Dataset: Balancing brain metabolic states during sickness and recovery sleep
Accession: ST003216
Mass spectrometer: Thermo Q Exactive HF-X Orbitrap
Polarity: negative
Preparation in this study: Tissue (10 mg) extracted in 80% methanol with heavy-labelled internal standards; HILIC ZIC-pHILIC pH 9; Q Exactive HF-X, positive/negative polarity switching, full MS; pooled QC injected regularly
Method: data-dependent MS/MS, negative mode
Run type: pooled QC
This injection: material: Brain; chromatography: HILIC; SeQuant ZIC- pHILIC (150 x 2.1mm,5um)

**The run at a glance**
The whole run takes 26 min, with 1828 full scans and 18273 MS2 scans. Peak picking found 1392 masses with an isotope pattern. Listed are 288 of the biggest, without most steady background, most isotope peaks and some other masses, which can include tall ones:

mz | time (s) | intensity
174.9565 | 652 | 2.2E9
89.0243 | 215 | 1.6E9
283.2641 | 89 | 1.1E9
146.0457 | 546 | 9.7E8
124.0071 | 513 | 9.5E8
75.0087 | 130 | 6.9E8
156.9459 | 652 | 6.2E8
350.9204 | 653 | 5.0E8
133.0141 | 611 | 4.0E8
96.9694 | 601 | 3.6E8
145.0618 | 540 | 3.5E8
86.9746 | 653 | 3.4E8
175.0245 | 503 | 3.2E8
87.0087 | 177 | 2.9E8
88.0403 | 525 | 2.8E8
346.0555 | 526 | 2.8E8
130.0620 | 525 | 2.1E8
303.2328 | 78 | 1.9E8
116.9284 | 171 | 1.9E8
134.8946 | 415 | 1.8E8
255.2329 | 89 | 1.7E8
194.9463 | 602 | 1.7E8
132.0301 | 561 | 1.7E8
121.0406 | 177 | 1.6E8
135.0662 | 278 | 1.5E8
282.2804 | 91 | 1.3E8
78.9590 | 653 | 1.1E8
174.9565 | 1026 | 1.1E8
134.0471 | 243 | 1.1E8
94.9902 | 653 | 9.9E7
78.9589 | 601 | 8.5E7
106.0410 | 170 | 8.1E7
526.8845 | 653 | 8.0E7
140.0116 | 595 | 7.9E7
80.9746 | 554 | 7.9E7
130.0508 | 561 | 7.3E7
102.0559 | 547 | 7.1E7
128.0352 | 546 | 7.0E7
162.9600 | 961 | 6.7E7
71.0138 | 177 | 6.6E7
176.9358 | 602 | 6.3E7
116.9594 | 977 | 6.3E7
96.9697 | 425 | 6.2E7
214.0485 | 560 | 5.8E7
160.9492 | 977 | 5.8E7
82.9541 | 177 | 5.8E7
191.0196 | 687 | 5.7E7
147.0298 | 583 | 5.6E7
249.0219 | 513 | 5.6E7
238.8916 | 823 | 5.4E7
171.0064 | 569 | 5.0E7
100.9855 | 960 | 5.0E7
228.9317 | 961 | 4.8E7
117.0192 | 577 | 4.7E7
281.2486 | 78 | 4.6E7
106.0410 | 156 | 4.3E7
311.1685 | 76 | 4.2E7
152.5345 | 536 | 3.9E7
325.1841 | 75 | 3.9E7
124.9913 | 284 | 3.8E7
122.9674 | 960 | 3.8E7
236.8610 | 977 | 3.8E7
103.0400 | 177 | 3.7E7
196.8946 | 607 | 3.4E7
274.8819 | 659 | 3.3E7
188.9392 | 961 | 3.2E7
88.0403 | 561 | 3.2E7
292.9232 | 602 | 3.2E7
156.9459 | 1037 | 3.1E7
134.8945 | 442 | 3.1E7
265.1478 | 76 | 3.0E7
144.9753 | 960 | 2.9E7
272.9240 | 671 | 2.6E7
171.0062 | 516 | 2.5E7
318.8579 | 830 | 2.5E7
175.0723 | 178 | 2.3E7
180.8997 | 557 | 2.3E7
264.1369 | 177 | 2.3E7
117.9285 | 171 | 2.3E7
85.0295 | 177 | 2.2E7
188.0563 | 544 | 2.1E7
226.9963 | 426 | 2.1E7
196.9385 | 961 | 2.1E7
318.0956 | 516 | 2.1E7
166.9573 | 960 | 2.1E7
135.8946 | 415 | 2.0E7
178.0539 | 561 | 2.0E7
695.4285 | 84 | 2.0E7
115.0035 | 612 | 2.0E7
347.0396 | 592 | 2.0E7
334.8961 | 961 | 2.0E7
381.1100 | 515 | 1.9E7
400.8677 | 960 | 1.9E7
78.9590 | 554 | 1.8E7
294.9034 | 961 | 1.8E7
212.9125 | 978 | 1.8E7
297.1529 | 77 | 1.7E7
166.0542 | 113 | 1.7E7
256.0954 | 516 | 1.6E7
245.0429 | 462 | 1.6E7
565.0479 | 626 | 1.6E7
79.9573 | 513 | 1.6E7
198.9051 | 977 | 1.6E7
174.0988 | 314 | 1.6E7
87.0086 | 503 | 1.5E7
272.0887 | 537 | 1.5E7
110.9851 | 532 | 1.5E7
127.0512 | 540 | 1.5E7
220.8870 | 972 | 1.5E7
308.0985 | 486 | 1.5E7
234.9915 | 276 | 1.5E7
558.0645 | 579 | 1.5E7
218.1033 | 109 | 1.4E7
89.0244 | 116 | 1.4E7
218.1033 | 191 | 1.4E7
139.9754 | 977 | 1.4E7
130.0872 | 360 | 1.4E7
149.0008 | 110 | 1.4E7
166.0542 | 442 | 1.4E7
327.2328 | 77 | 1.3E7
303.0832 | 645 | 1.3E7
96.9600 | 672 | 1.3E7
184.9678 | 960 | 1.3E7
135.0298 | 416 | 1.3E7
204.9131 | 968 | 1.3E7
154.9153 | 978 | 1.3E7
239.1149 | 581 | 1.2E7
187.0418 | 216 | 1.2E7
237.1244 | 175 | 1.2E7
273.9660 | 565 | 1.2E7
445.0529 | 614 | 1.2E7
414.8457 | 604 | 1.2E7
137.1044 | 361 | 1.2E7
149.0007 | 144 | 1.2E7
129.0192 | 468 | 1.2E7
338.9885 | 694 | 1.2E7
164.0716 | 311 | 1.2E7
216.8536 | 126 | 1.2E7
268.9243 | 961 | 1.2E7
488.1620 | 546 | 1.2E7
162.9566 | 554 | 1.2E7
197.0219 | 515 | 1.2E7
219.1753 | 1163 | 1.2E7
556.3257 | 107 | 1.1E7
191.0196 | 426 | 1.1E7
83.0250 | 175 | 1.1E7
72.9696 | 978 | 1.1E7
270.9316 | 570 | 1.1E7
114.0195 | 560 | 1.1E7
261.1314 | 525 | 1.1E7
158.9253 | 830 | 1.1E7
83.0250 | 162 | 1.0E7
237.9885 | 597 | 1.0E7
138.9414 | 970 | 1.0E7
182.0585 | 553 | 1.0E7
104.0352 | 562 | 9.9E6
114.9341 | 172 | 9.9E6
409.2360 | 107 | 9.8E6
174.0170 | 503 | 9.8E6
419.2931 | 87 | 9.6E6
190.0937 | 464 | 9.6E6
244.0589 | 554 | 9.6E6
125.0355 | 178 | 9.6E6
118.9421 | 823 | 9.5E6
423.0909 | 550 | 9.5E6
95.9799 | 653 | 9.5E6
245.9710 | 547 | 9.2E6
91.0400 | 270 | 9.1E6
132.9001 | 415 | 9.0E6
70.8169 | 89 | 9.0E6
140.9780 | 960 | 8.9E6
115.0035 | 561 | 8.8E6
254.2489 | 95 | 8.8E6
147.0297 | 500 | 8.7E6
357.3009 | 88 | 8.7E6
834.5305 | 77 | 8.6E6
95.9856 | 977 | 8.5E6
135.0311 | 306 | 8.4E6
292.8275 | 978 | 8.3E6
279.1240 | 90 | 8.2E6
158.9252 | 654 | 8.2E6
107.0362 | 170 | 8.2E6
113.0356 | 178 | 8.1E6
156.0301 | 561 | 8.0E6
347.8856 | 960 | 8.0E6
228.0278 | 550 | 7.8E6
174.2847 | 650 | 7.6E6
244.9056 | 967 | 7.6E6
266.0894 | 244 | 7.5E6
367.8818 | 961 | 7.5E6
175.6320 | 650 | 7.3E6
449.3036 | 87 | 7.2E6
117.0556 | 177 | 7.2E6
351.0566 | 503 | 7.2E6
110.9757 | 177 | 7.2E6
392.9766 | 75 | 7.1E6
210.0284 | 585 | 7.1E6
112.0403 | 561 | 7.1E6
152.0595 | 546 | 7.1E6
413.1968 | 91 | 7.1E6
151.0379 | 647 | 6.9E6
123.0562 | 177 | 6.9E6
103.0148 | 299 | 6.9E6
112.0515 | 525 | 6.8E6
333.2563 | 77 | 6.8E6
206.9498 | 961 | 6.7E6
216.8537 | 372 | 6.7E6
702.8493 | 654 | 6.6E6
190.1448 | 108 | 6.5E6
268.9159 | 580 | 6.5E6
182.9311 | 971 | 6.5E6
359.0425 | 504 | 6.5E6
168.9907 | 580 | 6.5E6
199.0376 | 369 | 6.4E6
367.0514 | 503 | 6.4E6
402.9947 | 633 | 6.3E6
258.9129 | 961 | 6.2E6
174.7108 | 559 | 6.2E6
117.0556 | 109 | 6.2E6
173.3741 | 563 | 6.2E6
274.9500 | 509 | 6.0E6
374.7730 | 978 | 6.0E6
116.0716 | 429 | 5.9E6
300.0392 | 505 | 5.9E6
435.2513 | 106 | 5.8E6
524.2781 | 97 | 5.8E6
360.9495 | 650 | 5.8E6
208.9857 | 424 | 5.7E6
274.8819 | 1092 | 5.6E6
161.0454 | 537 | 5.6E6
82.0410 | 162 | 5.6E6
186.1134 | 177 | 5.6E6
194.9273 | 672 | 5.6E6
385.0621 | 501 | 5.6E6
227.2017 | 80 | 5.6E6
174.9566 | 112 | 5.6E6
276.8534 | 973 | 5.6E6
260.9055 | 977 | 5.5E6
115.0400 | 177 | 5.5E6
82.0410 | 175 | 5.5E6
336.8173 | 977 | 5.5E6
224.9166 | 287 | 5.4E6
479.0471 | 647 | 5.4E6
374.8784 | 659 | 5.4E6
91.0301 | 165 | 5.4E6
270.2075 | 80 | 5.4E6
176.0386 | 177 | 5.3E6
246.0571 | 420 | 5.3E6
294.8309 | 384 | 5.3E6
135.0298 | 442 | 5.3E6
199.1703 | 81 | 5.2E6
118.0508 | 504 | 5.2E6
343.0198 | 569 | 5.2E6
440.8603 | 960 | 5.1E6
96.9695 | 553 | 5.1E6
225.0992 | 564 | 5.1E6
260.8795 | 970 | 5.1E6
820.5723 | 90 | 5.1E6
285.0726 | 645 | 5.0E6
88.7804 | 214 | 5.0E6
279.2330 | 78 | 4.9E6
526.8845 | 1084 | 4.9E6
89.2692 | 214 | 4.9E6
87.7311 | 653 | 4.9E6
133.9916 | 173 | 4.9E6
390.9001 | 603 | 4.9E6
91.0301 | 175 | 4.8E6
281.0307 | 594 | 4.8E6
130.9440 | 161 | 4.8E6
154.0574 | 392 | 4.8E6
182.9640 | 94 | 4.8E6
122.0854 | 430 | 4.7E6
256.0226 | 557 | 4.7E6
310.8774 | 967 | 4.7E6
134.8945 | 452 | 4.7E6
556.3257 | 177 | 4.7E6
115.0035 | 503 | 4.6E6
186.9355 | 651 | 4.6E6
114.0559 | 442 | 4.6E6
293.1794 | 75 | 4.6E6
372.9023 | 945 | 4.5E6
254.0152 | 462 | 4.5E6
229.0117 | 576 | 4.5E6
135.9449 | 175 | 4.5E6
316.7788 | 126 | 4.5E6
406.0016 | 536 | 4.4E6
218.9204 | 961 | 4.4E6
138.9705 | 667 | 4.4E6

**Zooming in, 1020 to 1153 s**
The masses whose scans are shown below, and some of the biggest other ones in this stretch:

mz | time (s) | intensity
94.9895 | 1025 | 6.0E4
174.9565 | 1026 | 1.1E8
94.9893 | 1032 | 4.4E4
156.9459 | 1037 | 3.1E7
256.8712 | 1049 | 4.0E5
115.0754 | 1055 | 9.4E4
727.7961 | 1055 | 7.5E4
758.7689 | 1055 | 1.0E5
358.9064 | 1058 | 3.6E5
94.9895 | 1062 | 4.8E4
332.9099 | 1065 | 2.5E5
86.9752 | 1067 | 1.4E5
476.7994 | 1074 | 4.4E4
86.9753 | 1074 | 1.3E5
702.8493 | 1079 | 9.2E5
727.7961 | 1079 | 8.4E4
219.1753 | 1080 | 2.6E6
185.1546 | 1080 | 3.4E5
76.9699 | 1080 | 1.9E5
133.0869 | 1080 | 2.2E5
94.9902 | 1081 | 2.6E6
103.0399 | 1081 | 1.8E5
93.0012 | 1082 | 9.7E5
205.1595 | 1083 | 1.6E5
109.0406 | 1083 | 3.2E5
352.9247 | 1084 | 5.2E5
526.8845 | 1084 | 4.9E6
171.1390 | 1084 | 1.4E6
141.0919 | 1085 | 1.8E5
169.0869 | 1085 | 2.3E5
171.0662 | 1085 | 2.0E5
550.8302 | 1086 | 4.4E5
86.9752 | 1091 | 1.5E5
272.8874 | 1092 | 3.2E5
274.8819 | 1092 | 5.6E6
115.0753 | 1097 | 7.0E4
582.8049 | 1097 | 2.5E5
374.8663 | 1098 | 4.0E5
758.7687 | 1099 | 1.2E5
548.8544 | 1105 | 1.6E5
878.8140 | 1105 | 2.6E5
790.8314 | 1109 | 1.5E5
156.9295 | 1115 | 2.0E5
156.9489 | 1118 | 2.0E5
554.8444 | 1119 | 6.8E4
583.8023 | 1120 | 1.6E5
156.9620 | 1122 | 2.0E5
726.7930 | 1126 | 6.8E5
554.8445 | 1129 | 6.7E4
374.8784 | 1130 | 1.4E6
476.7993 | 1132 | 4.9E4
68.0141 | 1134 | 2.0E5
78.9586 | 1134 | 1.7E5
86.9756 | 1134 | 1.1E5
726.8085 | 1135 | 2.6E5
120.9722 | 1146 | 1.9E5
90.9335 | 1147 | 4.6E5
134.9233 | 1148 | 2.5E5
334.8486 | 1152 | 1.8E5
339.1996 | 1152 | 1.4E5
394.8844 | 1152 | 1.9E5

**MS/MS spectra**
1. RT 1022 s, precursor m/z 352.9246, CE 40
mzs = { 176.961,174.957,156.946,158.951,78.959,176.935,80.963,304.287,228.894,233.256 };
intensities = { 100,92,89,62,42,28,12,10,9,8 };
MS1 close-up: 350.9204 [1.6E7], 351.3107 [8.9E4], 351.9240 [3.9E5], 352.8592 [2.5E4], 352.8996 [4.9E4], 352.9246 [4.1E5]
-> Likely inorganic or metal-containing ion.

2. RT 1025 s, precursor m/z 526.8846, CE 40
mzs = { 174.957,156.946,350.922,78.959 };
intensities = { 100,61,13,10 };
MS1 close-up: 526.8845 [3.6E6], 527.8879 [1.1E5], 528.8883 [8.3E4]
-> Likely inorganic or metal-containing ion.

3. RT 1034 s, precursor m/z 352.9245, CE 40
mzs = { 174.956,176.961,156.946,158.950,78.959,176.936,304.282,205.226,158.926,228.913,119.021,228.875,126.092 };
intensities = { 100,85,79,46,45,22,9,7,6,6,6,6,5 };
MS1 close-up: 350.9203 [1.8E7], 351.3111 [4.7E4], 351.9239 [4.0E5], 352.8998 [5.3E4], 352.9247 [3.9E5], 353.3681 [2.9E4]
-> Likely inorganic or metal-containing ion.

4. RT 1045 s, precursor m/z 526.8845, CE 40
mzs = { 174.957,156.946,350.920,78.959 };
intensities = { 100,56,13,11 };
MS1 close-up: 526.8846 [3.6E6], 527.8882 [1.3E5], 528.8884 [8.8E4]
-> Likely inorganic or metal-containing ion.

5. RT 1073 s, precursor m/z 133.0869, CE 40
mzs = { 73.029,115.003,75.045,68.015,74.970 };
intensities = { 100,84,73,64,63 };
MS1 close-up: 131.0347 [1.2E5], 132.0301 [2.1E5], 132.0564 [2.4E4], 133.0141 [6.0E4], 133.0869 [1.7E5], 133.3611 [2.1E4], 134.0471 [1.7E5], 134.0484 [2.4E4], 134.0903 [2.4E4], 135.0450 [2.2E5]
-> C6H13O3-; most likely C6H14O3 as [M-H]-. No structure assigned.

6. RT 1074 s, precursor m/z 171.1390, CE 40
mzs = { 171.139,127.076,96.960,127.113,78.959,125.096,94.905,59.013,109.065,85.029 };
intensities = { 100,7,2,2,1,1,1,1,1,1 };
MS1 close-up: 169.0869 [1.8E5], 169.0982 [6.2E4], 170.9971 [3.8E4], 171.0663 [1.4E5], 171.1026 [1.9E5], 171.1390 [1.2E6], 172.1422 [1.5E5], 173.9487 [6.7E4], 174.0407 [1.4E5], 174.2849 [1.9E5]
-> C10H19O2-; most likely C10H20O2 as [M-H]-. No structure assigned.
Peak assignments:
  59.013: C2H3O2-
  85.029: C4H5O2- (loss of C6H14)
  109.065: C7H9O-
  125.096: C8H13O- (loss of C2H6O)
  127.076: C7H11O2- (loss of C3H8)
  127.113: C8H15O- (loss of C2H4O)
  171.139: C10H19O2- (precursor)

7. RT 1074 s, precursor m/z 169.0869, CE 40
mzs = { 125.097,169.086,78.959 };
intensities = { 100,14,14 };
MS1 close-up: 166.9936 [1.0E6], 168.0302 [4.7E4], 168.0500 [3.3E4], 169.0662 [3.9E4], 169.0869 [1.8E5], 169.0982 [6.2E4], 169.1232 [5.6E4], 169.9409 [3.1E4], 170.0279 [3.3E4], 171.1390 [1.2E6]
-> C9H13O3-; most likely C9H14O3 as [M-H]-. No structure assigned.
Peak assignments:
  125.097: C8H13O- (loss of CO2)
  169.086: C9H13O3- (precursor)

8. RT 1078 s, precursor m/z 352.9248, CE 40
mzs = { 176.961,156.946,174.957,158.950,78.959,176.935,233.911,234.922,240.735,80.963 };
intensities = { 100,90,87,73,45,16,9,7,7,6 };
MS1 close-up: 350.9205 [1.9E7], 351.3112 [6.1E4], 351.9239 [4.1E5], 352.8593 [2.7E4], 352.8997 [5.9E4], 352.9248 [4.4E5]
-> Likely inorganic or metal-containing ion.

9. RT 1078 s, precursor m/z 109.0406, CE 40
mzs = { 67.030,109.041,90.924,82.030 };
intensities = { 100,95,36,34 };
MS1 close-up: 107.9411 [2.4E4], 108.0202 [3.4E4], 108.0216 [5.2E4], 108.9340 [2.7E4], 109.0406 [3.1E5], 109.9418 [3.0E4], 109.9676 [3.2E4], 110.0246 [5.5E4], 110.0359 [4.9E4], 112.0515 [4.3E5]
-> C5H5N2O-; most likely C5H6N2O as [M-H]-. No structure assigned.
Peak assignments:
  67.030: C3H3N2- (loss of C2H2O)
  82.030: C4H4NO- (loss of HCN)
  109.041: C5H5N2O- (precursor)

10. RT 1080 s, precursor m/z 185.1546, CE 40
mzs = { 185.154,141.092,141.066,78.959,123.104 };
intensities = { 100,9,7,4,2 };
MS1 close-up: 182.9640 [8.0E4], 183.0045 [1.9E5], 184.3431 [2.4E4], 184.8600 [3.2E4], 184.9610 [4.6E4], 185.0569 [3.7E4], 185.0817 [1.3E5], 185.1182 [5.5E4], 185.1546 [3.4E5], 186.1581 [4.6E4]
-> C11H21O2-; most likely C11H22O2 as [M-H]-. No structure assigned.

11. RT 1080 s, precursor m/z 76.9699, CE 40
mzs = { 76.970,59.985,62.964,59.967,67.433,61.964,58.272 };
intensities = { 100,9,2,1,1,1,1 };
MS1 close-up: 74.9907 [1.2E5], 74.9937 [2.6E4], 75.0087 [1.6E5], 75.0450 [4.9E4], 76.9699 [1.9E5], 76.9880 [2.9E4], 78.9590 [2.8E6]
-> Likely inorganic or metal-containing ion.

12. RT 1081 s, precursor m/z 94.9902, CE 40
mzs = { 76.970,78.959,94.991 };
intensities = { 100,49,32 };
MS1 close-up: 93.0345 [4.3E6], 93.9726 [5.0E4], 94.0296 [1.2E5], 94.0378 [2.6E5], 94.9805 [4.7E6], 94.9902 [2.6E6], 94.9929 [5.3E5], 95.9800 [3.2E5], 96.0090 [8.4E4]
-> Best ion formula, uncertain: CH4O3P-. The spectrum may be mixed.

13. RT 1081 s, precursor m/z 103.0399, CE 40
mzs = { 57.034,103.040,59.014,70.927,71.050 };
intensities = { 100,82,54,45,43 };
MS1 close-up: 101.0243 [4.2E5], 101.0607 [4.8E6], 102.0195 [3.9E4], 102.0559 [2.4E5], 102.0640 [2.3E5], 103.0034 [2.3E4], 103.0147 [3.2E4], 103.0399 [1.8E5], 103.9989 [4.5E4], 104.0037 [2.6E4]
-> Ion formula C4H7O3-; adduct and structure open.
Peak assignments:
  57.034: C3H5O- (loss of CH2O2)
  59.014: C2H3O2- (loss of C2H4O)
  103.040: C4H7O3- (precursor)

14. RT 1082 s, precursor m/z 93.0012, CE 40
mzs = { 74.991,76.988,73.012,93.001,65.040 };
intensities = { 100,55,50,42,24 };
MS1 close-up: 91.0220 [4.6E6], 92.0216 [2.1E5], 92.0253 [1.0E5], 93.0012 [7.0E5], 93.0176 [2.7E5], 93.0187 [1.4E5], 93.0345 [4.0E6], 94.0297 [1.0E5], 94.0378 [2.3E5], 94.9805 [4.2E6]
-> Best ion formula, uncertain: C2H5O2S-. Another ion of the same compound would help confirm this. The spectrum may be mixed.

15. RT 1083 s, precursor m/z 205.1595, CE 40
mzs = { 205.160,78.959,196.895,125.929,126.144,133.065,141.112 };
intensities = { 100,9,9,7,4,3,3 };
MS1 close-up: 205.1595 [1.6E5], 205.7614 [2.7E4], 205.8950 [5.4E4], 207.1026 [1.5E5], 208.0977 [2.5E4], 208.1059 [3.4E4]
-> C14H21O-; most likely C14H22O as [M-H]-. No structure assigned.

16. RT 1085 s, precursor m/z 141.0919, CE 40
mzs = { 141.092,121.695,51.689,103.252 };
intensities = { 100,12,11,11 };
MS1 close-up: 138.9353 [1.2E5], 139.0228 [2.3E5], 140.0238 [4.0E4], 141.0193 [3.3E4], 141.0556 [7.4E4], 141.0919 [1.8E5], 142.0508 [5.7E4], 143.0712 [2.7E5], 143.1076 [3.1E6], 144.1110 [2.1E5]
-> Ion formula C8H13O2-; adduct and structure open. This scan alone may not settle the call.

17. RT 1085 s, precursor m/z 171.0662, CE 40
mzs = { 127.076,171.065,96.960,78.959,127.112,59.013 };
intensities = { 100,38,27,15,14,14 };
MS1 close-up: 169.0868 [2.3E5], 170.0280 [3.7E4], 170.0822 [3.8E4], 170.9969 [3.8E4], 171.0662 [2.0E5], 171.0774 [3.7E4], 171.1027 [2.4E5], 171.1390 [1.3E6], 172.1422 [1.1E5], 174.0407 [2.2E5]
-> Ion formula C8H11O4-; adduct and structure open.
Peak assignments:
  59.013: C2H3O2-
  127.076: C7H11O2- (loss of CO2)
  171.065: C8H11O4- (precursor)

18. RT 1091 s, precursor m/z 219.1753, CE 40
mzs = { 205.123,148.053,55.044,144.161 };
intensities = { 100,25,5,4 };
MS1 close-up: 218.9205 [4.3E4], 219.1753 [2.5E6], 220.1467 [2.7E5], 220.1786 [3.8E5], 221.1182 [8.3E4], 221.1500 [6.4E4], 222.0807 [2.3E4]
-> Best ion formula, uncertain: C15H23O-. Some main peaks are unassigned, so the spectrum may be mixed.

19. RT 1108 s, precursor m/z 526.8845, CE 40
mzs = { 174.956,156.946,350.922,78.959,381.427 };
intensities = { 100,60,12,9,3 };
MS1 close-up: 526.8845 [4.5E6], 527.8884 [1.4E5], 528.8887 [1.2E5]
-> Likely inorganic or metal-containing ion.

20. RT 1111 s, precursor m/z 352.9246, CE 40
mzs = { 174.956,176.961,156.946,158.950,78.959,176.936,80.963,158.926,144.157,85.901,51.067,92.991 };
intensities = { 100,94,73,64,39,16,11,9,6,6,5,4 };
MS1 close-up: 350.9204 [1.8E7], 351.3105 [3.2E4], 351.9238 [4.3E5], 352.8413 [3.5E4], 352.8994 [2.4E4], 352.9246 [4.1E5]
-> Likely inorganic or metal-containing ion.

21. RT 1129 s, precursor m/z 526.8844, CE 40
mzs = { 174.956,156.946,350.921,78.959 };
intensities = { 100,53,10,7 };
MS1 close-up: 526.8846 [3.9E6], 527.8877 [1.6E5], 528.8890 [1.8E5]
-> Likely inorganic or metal-containing ion.

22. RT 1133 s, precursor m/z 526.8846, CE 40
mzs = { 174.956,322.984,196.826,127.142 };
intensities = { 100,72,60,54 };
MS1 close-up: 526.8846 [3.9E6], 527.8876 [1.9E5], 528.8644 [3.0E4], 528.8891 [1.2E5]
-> Likely inorganic or metal-containing ion.

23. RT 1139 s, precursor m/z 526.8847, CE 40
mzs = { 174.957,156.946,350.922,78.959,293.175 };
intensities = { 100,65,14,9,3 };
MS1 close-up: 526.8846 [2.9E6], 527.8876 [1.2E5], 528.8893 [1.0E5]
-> Likely inorganic or metal-containing ion.

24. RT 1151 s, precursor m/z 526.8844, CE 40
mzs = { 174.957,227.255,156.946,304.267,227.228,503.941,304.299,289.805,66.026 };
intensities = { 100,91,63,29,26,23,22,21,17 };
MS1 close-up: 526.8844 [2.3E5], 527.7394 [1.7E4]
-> Likely inorganic or metal-containing ion. This scan alone may not settle the call.

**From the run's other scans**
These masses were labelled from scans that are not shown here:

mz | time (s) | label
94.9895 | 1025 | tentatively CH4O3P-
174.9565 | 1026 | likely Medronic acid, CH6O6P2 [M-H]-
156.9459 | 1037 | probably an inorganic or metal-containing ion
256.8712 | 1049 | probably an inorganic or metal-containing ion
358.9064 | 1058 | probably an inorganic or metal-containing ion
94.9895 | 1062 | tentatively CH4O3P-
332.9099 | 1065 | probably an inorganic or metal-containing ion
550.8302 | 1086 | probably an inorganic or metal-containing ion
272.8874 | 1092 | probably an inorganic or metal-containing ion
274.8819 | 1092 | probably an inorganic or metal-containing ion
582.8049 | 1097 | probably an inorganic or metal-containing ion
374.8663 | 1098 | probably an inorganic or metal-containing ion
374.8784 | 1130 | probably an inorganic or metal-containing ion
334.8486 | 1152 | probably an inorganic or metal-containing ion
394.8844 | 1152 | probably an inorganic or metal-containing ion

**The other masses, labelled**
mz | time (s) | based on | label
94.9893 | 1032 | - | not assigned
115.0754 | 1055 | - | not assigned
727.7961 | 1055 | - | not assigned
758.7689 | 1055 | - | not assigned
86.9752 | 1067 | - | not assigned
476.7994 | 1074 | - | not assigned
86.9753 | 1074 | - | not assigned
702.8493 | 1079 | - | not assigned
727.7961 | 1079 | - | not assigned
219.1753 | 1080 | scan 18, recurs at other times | tentatively C15H23O- (the spectrum may be mixed) (perhaps background, or a peak's tail)
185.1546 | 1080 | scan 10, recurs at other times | probably C11H22O2 [M-H]- (perhaps background, or a peak's tail)
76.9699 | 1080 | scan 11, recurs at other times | probably an inorganic or metal-containing ion (perhaps background, or a peak's tail)
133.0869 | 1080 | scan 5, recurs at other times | probably C6H14O3 [M-H]- (perhaps background, or a peak's tail)
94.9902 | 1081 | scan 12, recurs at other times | tentatively CH4O3P- (the spectrum may be mixed) (perhaps background, or a peak's tail)
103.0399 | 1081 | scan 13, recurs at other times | C4H7O3- (perhaps background, or a peak's tail)
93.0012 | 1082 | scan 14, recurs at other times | tentatively C2H5O2S- (the spectrum may be mixed) (perhaps background, or a peak's tail)
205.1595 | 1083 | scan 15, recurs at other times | probably C14H22O [M-H]- (perhaps background, or a peak's tail)
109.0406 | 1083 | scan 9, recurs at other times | probably C5H6N2O [M-H]- (perhaps background, or a peak's tail)
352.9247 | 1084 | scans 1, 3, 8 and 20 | probably an inorganic or metal-containing ion
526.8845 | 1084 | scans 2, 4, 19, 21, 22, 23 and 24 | probably an inorganic or metal-containing ion
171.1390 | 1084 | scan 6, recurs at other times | probably C10H20O2 [M-H]- (perhaps background, or a peak's tail)
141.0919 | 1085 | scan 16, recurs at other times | probably C8H13O2- (perhaps background, or a peak's tail)
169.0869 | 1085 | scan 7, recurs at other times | probably C9H14O3 [M-H]- (perhaps background, or a peak's tail)
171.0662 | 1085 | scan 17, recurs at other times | C8H11O4- (perhaps background, or a peak's tail)
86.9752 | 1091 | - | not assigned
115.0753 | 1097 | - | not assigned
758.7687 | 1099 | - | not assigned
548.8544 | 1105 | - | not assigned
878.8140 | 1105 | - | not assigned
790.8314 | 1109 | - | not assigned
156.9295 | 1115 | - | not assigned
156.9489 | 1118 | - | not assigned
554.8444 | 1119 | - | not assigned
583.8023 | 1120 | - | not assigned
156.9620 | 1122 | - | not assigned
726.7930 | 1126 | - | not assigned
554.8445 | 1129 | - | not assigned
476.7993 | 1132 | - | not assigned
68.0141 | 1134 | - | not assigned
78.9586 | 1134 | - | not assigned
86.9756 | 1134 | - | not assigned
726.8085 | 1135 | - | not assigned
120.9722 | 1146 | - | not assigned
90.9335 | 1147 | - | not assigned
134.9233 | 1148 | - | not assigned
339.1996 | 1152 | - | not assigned